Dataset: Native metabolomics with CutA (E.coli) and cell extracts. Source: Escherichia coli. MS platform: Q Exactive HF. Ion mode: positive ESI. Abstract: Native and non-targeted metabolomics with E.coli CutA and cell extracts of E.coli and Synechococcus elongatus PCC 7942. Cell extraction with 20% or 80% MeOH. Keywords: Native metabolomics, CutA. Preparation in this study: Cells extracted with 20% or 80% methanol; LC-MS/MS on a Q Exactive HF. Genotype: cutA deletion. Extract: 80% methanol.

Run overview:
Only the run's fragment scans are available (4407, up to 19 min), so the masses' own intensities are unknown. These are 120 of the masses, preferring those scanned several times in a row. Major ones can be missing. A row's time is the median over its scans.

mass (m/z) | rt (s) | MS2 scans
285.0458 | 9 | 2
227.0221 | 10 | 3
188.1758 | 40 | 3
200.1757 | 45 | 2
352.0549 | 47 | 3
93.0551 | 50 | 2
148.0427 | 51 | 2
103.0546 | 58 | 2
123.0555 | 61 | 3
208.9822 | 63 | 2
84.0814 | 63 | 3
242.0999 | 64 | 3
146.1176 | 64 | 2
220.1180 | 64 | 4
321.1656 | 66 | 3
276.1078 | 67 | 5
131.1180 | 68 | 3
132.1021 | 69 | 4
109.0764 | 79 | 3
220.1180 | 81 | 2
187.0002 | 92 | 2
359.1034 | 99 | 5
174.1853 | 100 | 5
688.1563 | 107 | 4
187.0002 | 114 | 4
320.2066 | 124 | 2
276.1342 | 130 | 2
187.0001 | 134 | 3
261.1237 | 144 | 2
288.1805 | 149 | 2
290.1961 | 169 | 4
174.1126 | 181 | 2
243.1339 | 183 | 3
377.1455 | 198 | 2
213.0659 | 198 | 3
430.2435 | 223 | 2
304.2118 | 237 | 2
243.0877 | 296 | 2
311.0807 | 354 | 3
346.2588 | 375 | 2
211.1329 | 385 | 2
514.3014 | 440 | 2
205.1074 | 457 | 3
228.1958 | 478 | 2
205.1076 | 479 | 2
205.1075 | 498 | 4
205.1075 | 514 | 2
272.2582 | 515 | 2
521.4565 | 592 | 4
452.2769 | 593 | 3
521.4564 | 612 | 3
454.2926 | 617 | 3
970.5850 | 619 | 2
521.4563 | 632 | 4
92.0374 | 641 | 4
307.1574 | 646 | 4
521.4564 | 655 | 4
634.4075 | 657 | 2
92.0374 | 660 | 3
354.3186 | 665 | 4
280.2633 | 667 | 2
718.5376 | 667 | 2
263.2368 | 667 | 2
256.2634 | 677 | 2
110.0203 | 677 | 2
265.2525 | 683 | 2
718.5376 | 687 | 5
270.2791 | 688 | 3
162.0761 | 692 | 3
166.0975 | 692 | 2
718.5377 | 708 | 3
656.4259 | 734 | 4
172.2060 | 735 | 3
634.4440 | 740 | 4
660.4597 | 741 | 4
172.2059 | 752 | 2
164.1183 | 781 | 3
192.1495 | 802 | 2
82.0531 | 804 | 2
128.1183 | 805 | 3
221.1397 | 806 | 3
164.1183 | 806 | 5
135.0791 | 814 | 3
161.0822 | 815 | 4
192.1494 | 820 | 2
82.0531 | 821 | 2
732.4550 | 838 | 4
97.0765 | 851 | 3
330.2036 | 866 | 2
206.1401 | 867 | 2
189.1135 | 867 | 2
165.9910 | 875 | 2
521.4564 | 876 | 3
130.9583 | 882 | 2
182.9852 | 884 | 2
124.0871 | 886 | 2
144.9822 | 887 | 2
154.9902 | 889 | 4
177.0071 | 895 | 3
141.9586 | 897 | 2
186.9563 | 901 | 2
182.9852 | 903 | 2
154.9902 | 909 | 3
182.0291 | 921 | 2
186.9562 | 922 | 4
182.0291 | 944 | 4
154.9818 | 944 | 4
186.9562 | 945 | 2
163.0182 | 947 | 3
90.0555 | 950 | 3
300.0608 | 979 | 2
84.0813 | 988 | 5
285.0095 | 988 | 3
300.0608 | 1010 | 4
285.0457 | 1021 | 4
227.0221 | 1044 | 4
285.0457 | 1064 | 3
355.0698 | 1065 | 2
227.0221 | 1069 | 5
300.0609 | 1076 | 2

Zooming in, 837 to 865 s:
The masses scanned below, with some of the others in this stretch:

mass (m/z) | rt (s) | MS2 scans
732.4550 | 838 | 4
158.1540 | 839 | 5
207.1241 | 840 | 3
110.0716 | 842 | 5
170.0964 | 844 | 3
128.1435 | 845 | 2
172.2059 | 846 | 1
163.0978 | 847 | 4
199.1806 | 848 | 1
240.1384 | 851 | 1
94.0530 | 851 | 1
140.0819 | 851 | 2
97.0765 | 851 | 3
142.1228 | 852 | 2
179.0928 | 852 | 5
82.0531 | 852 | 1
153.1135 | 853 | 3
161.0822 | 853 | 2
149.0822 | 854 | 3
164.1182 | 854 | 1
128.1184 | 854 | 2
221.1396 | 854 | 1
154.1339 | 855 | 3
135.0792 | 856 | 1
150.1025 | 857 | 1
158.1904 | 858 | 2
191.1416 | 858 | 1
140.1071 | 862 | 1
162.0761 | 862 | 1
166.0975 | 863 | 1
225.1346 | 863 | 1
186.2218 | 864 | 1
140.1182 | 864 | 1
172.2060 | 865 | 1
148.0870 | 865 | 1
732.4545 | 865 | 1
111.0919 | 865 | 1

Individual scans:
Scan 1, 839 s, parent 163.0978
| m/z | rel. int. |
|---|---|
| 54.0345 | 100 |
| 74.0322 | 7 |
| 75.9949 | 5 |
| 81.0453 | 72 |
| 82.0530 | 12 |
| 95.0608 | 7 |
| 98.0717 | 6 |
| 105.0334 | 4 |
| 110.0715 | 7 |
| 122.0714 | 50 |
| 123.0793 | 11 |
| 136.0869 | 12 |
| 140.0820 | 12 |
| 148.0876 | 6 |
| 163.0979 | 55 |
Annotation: The ion is C8H11N4+.
Peak formulas, by exact mass: m/z 54.0345 C3H4N+; m/z 81.0453 C4H5N2+; m/z 95.0608 C5H7N2+; m/z 98.0717 C4H8N3+; m/z 110.0715 C5H8N3+; m/z 122.0714 C6H8N3+; m/z 123.0793 C6H9N3+•; m/z 136.0869 C7H10N3+; m/z 163.0979 C8H11N4+ (precursor)

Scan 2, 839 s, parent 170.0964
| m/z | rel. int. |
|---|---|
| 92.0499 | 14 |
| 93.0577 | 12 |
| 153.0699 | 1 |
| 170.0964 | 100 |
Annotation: The ion is C12H12N+. Likely class: Benzene and substituted derivatives.
Peak formulas, by exact mass: m/z 92.0499 C6H6N+; m/z 93.0577 C6H7N+•; m/z 153.0699 C12H9+; m/z 170.0964 C12H12N+ (precursor)

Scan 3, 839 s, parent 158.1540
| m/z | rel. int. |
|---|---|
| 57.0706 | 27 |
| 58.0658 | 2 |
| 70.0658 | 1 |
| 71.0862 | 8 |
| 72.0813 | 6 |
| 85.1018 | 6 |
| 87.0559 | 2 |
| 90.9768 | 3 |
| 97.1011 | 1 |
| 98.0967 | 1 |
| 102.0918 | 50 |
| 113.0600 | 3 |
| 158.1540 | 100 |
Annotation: Ion C9H20NO+, likely [M+H]+ of C9H19NO; structure open.
Peak formulas, by exact mass: m/z 57.0706 C4H9+; m/z 71.0862 C5H11+; m/z 72.0813 C4H10N+; m/z 85.1018 C6H13+; m/z 102.0918 C5H12NO+; m/z 158.1540 C9H20NO+ (precursor)

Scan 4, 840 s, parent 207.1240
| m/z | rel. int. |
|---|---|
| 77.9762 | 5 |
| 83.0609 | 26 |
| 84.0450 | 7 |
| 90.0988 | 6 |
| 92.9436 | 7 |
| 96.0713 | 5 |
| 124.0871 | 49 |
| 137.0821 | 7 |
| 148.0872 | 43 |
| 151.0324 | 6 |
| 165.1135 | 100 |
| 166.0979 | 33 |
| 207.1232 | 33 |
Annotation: The ion is C10H15N4O+.
Peak formulas, by exact mass: m/z 83.0609 C4H7N2+; m/z 84.0450 C4H6NO+; m/z 124.0871 C6H10N3+; m/z 137.0821 C6H9N4+; m/z 148.0872 C8H10N3+; m/z 165.1135 C8H13N4+; m/z 166.0979 C8H12N3O+; m/z 207.1232 C10H15N4O+ (precursor)

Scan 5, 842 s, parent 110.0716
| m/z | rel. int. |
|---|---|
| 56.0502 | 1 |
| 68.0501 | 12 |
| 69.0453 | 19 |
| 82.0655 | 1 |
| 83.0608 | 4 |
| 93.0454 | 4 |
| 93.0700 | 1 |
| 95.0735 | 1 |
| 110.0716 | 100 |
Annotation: The ion is C5H8N3+.
Peak formulas, by exact mass: m/z 56.0502 C3H6N+; m/z 68.0501 C4H6N+; m/z 69.0453 C3H5N2+; m/z 83.0608 C4H7N2+; m/z 93.0454 C5H5N2+; m/z 110.0716 C5H8N3+ (precursor)

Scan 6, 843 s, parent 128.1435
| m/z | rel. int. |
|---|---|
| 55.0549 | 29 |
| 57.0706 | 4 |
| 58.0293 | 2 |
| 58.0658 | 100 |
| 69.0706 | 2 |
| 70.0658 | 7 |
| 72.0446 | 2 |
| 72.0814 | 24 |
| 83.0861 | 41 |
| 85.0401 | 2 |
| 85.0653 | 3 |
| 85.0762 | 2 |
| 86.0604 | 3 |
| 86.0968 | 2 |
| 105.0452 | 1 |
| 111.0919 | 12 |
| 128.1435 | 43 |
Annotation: Ion C8H18N+, likely [M+H]+ of C8H17N; structure open. Likely class: Organonitrogen compounds.
Chance of each structure for C8H17N [M+H]+: N-ethylhex-2-en-1-amine, CCCC=CCNCC: 0.10; N,N,4-trimethylpent-3-en-1-amine, CC(C)=CCCN(C)C: 0.08; none of these: 0.82
Peak formulas, by exact mass: m/z 55.0549 C4H7+; m/z 58.0658 C3H8N+; m/z 70.0658 C4H8N+; m/z 72.0814 C4H10N+; m/z 83.0861 C6H11+; m/z 128.1435 C8H18N+ (precursor)

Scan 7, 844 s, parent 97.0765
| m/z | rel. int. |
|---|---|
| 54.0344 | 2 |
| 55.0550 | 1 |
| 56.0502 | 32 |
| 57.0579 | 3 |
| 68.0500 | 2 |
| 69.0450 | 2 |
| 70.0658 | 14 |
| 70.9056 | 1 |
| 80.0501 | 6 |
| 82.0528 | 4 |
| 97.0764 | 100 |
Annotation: The ion is C5H9N2+.
Peak formulas, by exact mass: m/z 54.0344 C3H4N+; m/z 56.0502 C3H6N+; m/z 68.0500 C4H6N+; m/z 69.0450 C3H5N2+; m/z 70.0658 C4H8N+; m/z 80.0501 C5H6N+; m/z 97.0764 C5H9N2+ (precursor)

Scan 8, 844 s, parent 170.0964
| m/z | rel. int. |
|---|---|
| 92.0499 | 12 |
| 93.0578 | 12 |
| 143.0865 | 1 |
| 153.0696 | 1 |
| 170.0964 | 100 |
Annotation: The ion is C12H12N+. Likely class: Benzene and substituted derivatives.
Peak formulas, by exact mass: m/z 92.0499 C6H6N+; m/z 93.0578 C6H7N+•; m/z 143.0865 C11H11+; m/z 153.0696 C12H9+; m/z 170.0964 C12H12N+ (precursor)

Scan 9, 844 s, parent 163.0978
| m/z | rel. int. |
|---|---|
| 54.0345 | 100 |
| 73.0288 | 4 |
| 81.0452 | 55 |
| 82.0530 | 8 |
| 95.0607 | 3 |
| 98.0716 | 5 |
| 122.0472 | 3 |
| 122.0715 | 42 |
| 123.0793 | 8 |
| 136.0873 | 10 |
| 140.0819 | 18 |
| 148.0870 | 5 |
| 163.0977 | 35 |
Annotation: The ion is C8H11N4+.
Peak formulas, by exact mass: m/z 54.0345 C3H4N+; m/z 81.0452 C4H5N2+; m/z 98.0716 C4H8N3+; m/z 122.0715 C6H8N3+; m/z 136.0873 C7H10N3+; m/z 163.0977 C8H11N4+ (precursor)

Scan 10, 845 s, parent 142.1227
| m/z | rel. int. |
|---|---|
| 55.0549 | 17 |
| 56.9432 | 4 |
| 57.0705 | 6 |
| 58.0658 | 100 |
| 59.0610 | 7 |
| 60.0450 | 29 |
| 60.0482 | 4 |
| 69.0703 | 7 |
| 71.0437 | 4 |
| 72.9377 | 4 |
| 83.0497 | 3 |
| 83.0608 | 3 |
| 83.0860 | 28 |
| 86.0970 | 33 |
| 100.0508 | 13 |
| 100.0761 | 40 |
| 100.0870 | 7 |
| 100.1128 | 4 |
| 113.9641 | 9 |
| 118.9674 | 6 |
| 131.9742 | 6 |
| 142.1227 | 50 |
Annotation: The ion is C8H16NO+.
Chance of each structure for C8H15NO [M+H]+: N-(2-methylpent-4-en-2-yl)acetamide, C=CCC(C)(C)NC(C)=O: 0.14; none of these: 0.86
Peak formulas, by exact mass: m/z 55.0549 C4H7+; m/z 57.0705 C4H9+; m/z 58.0658 C3H8N+; m/z 60.0450 C2H6NO+; m/z 69.0703 C5H9+; m/z 83.0860 C6H11+; m/z 86.0970 C5H12N+; m/z 100.0761 C5H10NO+; m/z 142.1227 C8H16NO+ (precursor)

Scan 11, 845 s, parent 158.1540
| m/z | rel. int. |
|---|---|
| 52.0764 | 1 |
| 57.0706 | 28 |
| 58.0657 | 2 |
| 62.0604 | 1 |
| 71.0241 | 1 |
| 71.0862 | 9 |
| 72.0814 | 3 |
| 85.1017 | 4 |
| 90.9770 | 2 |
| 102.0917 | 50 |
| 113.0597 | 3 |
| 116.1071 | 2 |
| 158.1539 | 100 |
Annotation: Ion C9H20NO+, likely [M+H]+ of C9H19NO; structure open.
Peak formulas, by exact mass: m/z 57.0706 C4H9+; m/z 71.0862 C5H11+; m/z 72.0814 C4H10N+; m/z 85.1017 C6H13+; m/z 102.0917 C5H12NO+; m/z 158.1539 C9H20NO+ (precursor)

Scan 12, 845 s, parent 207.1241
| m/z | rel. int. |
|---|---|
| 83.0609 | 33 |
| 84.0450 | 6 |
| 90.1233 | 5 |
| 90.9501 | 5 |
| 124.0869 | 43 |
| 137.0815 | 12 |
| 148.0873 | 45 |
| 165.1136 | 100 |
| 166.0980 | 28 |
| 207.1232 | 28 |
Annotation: Ion C10H15N4O+, likely [M+H]+ of C10H14N4O; structure open.
Peak formulas, by exact mass: m/z 83.0609 C4H7N2+; m/z 84.0450 C4H6NO+; m/z 124.0869 C6H10N3+; m/z 148.0873 C8H10N3+; m/z 165.1136 C8H13N4+; m/z 166.0980 C8H12N3O+; m/z 207.1232 C10H15N4O+ (precursor)

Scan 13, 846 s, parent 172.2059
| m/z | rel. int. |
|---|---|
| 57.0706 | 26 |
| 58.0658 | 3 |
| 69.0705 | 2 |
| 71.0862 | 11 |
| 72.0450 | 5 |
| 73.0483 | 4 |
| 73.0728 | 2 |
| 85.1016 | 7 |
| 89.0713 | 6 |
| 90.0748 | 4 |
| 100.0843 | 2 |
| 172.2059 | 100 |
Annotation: Ion C11H26N+, likely [M+H]+ of C11H25N; structure open. Likely class: Organonitrogen compounds.
Chance of each structure for C11H25N [M+H]+: N,N-dimethylnonan-1-amine, CCCCCCCCCN(C)C: 0.05; undecan-1-amine, CCCCCCCCCCCN: 0.05; N-ethylnonan-2-amine, CCCCCCCC(C)NCC: 0.04; none of these: 0.86
Peak formulas, by exact mass: m/z 57.0706 C4H9+; m/z 58.0658 C3H8N+; m/z 69.0705 C5H9+; m/z 71.0862 C5H11+; m/z 85.1016 C6H13+; m/z 172.2059 C11H26N+ (precursor)

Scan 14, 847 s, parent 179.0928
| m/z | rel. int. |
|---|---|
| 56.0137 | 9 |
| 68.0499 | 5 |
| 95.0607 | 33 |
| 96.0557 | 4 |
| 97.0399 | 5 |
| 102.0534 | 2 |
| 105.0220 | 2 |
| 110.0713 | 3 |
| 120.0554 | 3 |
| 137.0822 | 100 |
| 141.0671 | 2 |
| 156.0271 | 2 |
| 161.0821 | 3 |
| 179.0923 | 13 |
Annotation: The ion is C8H11N4O+.
Peak formulas, by exact mass: m/z 56.0137 C2H2NO+; m/z 68.0499 C4H6N+; m/z 95.0607 C5H7N2+; m/z 97.0399 C4H5N2O+; m/z 137.0822 C6H9N4+; m/z 179.0923 C8H11N4O+ (precursor)

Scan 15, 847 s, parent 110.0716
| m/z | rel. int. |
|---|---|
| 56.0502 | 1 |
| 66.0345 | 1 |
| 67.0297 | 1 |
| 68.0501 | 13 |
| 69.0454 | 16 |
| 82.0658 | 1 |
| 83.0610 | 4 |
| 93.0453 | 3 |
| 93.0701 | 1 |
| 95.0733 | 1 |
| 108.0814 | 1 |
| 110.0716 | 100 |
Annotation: The ion is C5H8N3+.
Peak formulas, by exact mass: m/z 56.0502 C3H6N+; m/z 67.0297 C3H3N2+; m/z 68.0501 C4H6N+; m/z 69.0454 C3H5N2+; m/z 83.0610 C4H7N2+; m/z 93.0453 C5H5N2+; m/z 110.0716 C5H8N3+ (precursor)

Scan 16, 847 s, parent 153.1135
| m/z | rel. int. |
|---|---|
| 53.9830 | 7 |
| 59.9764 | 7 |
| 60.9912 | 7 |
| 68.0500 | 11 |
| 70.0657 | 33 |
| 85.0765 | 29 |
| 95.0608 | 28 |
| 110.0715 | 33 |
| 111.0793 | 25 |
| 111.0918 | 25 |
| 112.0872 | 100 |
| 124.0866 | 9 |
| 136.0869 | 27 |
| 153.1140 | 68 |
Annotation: The ion is C7H13N4+.
Peak formulas, by exact mass: m/z 68.0500 C4H6N+; m/z 70.0657 C4H8N+; m/z 85.0765 C4H9N2+; m/z 95.0608 C5H7N2+; m/z 110.0715 C5H8N3+; m/z 111.0918 C6H11N2+; m/z 112.0872 C5H10N3+; m/z 124.0866 C6H10N3+; m/z 136.0869 C7H10N3+; m/z 153.1140 C7H13N4+ (precursor)

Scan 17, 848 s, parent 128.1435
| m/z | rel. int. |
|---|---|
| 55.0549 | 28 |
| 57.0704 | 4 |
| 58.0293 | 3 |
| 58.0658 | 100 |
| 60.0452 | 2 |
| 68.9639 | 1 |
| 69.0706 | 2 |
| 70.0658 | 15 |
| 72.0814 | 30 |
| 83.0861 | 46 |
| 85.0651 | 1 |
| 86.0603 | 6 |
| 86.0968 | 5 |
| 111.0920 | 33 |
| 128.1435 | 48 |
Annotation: Ion C8H18N+, likely [M+H]+ of C8H17N; structure open. Likely class: Organonitrogen compounds.
Chance of each structure for C8H17N [M+H]+: N-ethylhex-2-en-1-amine, CCCC=CCNCC: 0.10; N,N,4-trimethylpent-3-en-1-amine, CC(C)=CCCN(C)C: 0.08; none of these: 0.82
Peak formulas, by exact mass: m/z 55.0549 C4H7+; m/z 57.0704 C4H9+; m/z 58.0658 C3H8N+; m/z 70.0658 C4H8N+; m/z 72.0814 C4H10N+; m/z 83.0861 C6H11+; m/z 86.0968 C5H12N+; m/z 128.1435 C8H18N+ (precursor)

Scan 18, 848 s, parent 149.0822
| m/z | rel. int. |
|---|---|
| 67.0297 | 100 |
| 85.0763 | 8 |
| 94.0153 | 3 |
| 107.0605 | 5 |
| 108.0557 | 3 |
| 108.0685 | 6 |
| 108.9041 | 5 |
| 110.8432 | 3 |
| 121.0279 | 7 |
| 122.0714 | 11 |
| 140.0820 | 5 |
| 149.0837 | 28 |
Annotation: The ion is C7H9N4+.
Peak formulas, by exact mass: m/z 67.0297 C3H3N2+; m/z 107.0605 C6H7N2+; m/z 122.0714 C6H8N3+; m/z 149.0837 C7H9N4+ (precursor)

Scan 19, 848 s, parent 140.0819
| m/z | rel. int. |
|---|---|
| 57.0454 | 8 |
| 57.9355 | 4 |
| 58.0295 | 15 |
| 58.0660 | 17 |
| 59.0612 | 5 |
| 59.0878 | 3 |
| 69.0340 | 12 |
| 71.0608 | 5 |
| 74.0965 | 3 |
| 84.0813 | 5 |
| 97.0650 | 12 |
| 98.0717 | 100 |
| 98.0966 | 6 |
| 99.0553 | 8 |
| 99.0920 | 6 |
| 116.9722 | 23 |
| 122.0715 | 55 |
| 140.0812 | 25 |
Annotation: Ion C6H10N3O+, likely [M+H]+ of C6H9N3O; structure open. Likely class: Organonitrogen compounds.
Chance of each structure: N-(3-methyl-1H-imidazol-3-ium-5-yl)acetamide, CC(=O)Nc1c[n+](C)c[nH]1 as [M+H]+: 0.07; 4-Amino-5-hydroxymethyl-2-methylpyrimidine, Cc1ncc(CO)c(=N)[nH]1 as [M+H]+: 0.05; none of these: 0.88
Peak formulas, by exact mass: m/z 57.0454 C2H5N2+; m/z 58.0295 C2H4NO+; m/z 58.0660 C3H8N+; m/z 59.0612 C2H7N2+; m/z 69.0340 C4H5O+; m/z 71.0608 C3H7N2+; m/z 84.0813 C5H10N+; m/z 98.0717 C4H8N3+; m/z 99.0553 C4H7N2O+; m/z 122.0715 C6H8N3+; m/z 140.0812 C6H10N3O+ (precursor)

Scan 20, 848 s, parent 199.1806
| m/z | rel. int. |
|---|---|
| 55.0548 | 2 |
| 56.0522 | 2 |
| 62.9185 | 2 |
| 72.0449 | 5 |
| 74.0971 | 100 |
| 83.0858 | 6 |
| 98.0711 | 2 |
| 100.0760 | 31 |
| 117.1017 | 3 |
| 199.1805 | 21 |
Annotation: Ion C11H23N2O+, likely [M+H]+ of C11H22N2O; structure open. Likely class: Organic carbonic acids and derivatives.
Chance of each structure for C11H22N2O [M+H]+: 3-cyclohexyl-1,1-diethylurea, CCN(CC)C(=O)NC1CCCCC1: 0.20; none of these: 0.80
Peak formulas, by exact mass: m/z 72.0449 C3H6NO+; m/z 74.0971 C4H12N+; m/z 83.0858 C6H11+; m/z 100.0760 C5H10NO+; m/z 199.1805 C11H23N2O+ (precursor)

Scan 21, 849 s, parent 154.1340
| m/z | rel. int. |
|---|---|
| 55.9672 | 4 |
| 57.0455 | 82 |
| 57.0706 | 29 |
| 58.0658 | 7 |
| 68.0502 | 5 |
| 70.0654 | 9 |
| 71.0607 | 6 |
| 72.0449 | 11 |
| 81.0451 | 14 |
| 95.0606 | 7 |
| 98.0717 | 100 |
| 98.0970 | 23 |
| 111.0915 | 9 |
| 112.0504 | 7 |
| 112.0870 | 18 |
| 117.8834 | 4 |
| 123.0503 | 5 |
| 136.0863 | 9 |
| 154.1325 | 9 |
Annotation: Ion C8H16N3+, likely [M+H]+ of C8H15N3; structure open.
Peak formulas, by exact mass: m/z 57.0455 C2H5N2+; m/z 57.0706 C4H9+; m/z 58.0658 C3H8N+; m/z 68.0502 C4H6N+; m/z 70.0654 C4H8N+; m/z 71.0607 C3H7N2+; m/z 81.0451 C4H5N2+; m/z 95.0606 C5H7N2+; m/z 98.0717 C4H8N3+; m/z 98.0970 C6H12N+; m/z 111.0915 C6H11N2+; m/z 112.0870 C5H10N3+; m/z 154.1325 C8H16N3+ (precursor)

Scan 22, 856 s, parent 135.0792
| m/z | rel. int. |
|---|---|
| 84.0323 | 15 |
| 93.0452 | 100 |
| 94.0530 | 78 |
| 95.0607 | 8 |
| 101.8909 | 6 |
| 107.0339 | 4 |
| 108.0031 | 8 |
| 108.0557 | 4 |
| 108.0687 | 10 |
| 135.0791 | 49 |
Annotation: Neutral losses: HCN to 108.0687. Low-mass fragments fit 95.0607 C5H7N2+, 93.0452 C5H5N2+. No confident formula. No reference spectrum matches.

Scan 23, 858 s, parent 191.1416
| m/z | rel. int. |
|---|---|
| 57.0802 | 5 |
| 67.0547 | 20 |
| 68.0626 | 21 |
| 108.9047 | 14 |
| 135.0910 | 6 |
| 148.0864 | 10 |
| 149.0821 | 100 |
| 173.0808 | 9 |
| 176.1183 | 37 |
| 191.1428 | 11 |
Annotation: Low-mass fragments fit 67.0547 C5H7+. No confident formula. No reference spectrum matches.

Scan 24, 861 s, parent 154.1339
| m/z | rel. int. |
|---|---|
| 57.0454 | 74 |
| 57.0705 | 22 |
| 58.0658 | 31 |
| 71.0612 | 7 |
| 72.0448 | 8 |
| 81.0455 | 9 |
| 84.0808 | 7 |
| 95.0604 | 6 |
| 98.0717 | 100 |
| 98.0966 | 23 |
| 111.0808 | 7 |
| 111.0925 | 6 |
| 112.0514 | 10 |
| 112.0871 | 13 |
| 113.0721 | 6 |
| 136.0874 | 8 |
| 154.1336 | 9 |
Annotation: Ion C8H16N3+, likely [M+H]+ of C8H15N3; structure open.
Peak formulas, by exact mass: m/z 57.0454 C2H5N2+; m/z 57.0705 C4H9+; m/z 58.0658 C3H8N+; m/z 71.0612 C3H7N2+; m/z 81.0455 C4H5N2+; m/z 84.0808 C5H10N+; m/z 95.0604 C5H7N2+; m/z 98.0717 C4H8N3+; m/z 98.0966 C6H12N+; m/z 111.0925 C6H11N2+; m/z 112.0871 C5H10N3+; m/z 154.1336 C8H16N3+ (precursor)

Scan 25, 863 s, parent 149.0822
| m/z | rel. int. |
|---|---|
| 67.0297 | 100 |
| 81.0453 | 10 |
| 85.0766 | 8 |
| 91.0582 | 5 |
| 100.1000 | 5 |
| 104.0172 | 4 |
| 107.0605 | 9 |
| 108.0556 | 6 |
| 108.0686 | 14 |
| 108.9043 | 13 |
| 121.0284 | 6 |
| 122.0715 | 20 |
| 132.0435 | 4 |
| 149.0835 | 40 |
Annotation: The ion is C7H9N4+.
Peak formulas, by exact mass: m/z 67.0297 C3H3N2+; m/z 81.0453 C4H5N2+; m/z 107.0605 C6H7N2+; m/z 108.0556 C5H6N3+; m/z 108.0686 C6H8N2+•; m/z 122.0715 C6H8N3+; m/z 149.0835 C7H9N4+ (precursor)

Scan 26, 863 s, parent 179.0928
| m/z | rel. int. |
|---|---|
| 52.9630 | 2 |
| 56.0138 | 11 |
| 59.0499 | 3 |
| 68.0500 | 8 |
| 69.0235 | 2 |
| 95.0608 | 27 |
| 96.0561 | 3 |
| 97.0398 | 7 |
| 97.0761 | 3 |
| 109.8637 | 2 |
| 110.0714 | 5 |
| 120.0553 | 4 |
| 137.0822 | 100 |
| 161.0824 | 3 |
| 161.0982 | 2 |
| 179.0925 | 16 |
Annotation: The ion is C8H11N4O+.
Peak formulas, by exact mass: m/z 56.0138 C2H2NO+; m/z 68.0500 C4H6N+; m/z 95.0608 C5H7N2+; m/z 97.0398 C4H5N2O+; m/z 110.0714 C5H8N3+; m/z 137.0822 C6H9N4+; m/z 179.0925 C8H11N4O+ (precursor)

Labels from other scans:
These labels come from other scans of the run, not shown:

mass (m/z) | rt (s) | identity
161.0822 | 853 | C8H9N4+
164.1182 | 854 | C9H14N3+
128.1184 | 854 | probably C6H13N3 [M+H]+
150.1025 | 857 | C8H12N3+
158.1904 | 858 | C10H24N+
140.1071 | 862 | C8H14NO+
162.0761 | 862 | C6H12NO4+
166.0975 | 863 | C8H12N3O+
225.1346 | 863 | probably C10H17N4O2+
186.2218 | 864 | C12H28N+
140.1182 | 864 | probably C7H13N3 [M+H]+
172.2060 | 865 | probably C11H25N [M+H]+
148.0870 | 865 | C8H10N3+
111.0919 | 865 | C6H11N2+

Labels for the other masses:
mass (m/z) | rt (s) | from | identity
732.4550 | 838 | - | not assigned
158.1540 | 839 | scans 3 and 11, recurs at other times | probably C9H19NO [M+H]+ (perhaps background, or a peak's tail)
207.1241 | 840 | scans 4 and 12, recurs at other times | probably C10H14N4O [M+H]+ (perhaps background, or a peak's tail)
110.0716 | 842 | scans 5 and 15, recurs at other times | C5H8N3+ (perhaps background, or a peak's tail)
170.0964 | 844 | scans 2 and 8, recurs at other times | C12H12N+ (perhaps background, or a peak's tail)
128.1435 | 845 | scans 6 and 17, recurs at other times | probably C8H17N [M+H]+ (perhaps background, or a peak's tail)
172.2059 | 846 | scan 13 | probably C11H25N [M+H]+
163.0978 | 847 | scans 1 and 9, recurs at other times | C8H11N4+ (perhaps background, or a peak's tail)
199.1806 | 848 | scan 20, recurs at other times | probably C11H22N2O [M+H]+ (perhaps background, or a peak's tail)
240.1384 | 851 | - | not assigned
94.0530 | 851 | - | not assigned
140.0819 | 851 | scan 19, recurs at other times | probably C6H9N3O [M+H]+ (perhaps background, or a peak's tail)
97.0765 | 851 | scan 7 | C5H9N2+
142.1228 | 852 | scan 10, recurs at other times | C8H16NO+ (perhaps background, or a peak's tail)
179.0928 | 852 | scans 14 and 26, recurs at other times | C8H11N4O+ (perhaps background, or a peak's tail)
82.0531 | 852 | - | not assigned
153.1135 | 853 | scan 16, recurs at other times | C7H13N4+ (perhaps background, or a peak's tail)
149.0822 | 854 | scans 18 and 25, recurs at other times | C7H9N4+ (perhaps background, or a peak's tail)
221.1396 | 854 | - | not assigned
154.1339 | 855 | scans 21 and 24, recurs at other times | probably C8H15N3 [M+H]+ (perhaps background, or a peak's tail)
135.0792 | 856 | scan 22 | not assigned
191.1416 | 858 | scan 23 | not assigned
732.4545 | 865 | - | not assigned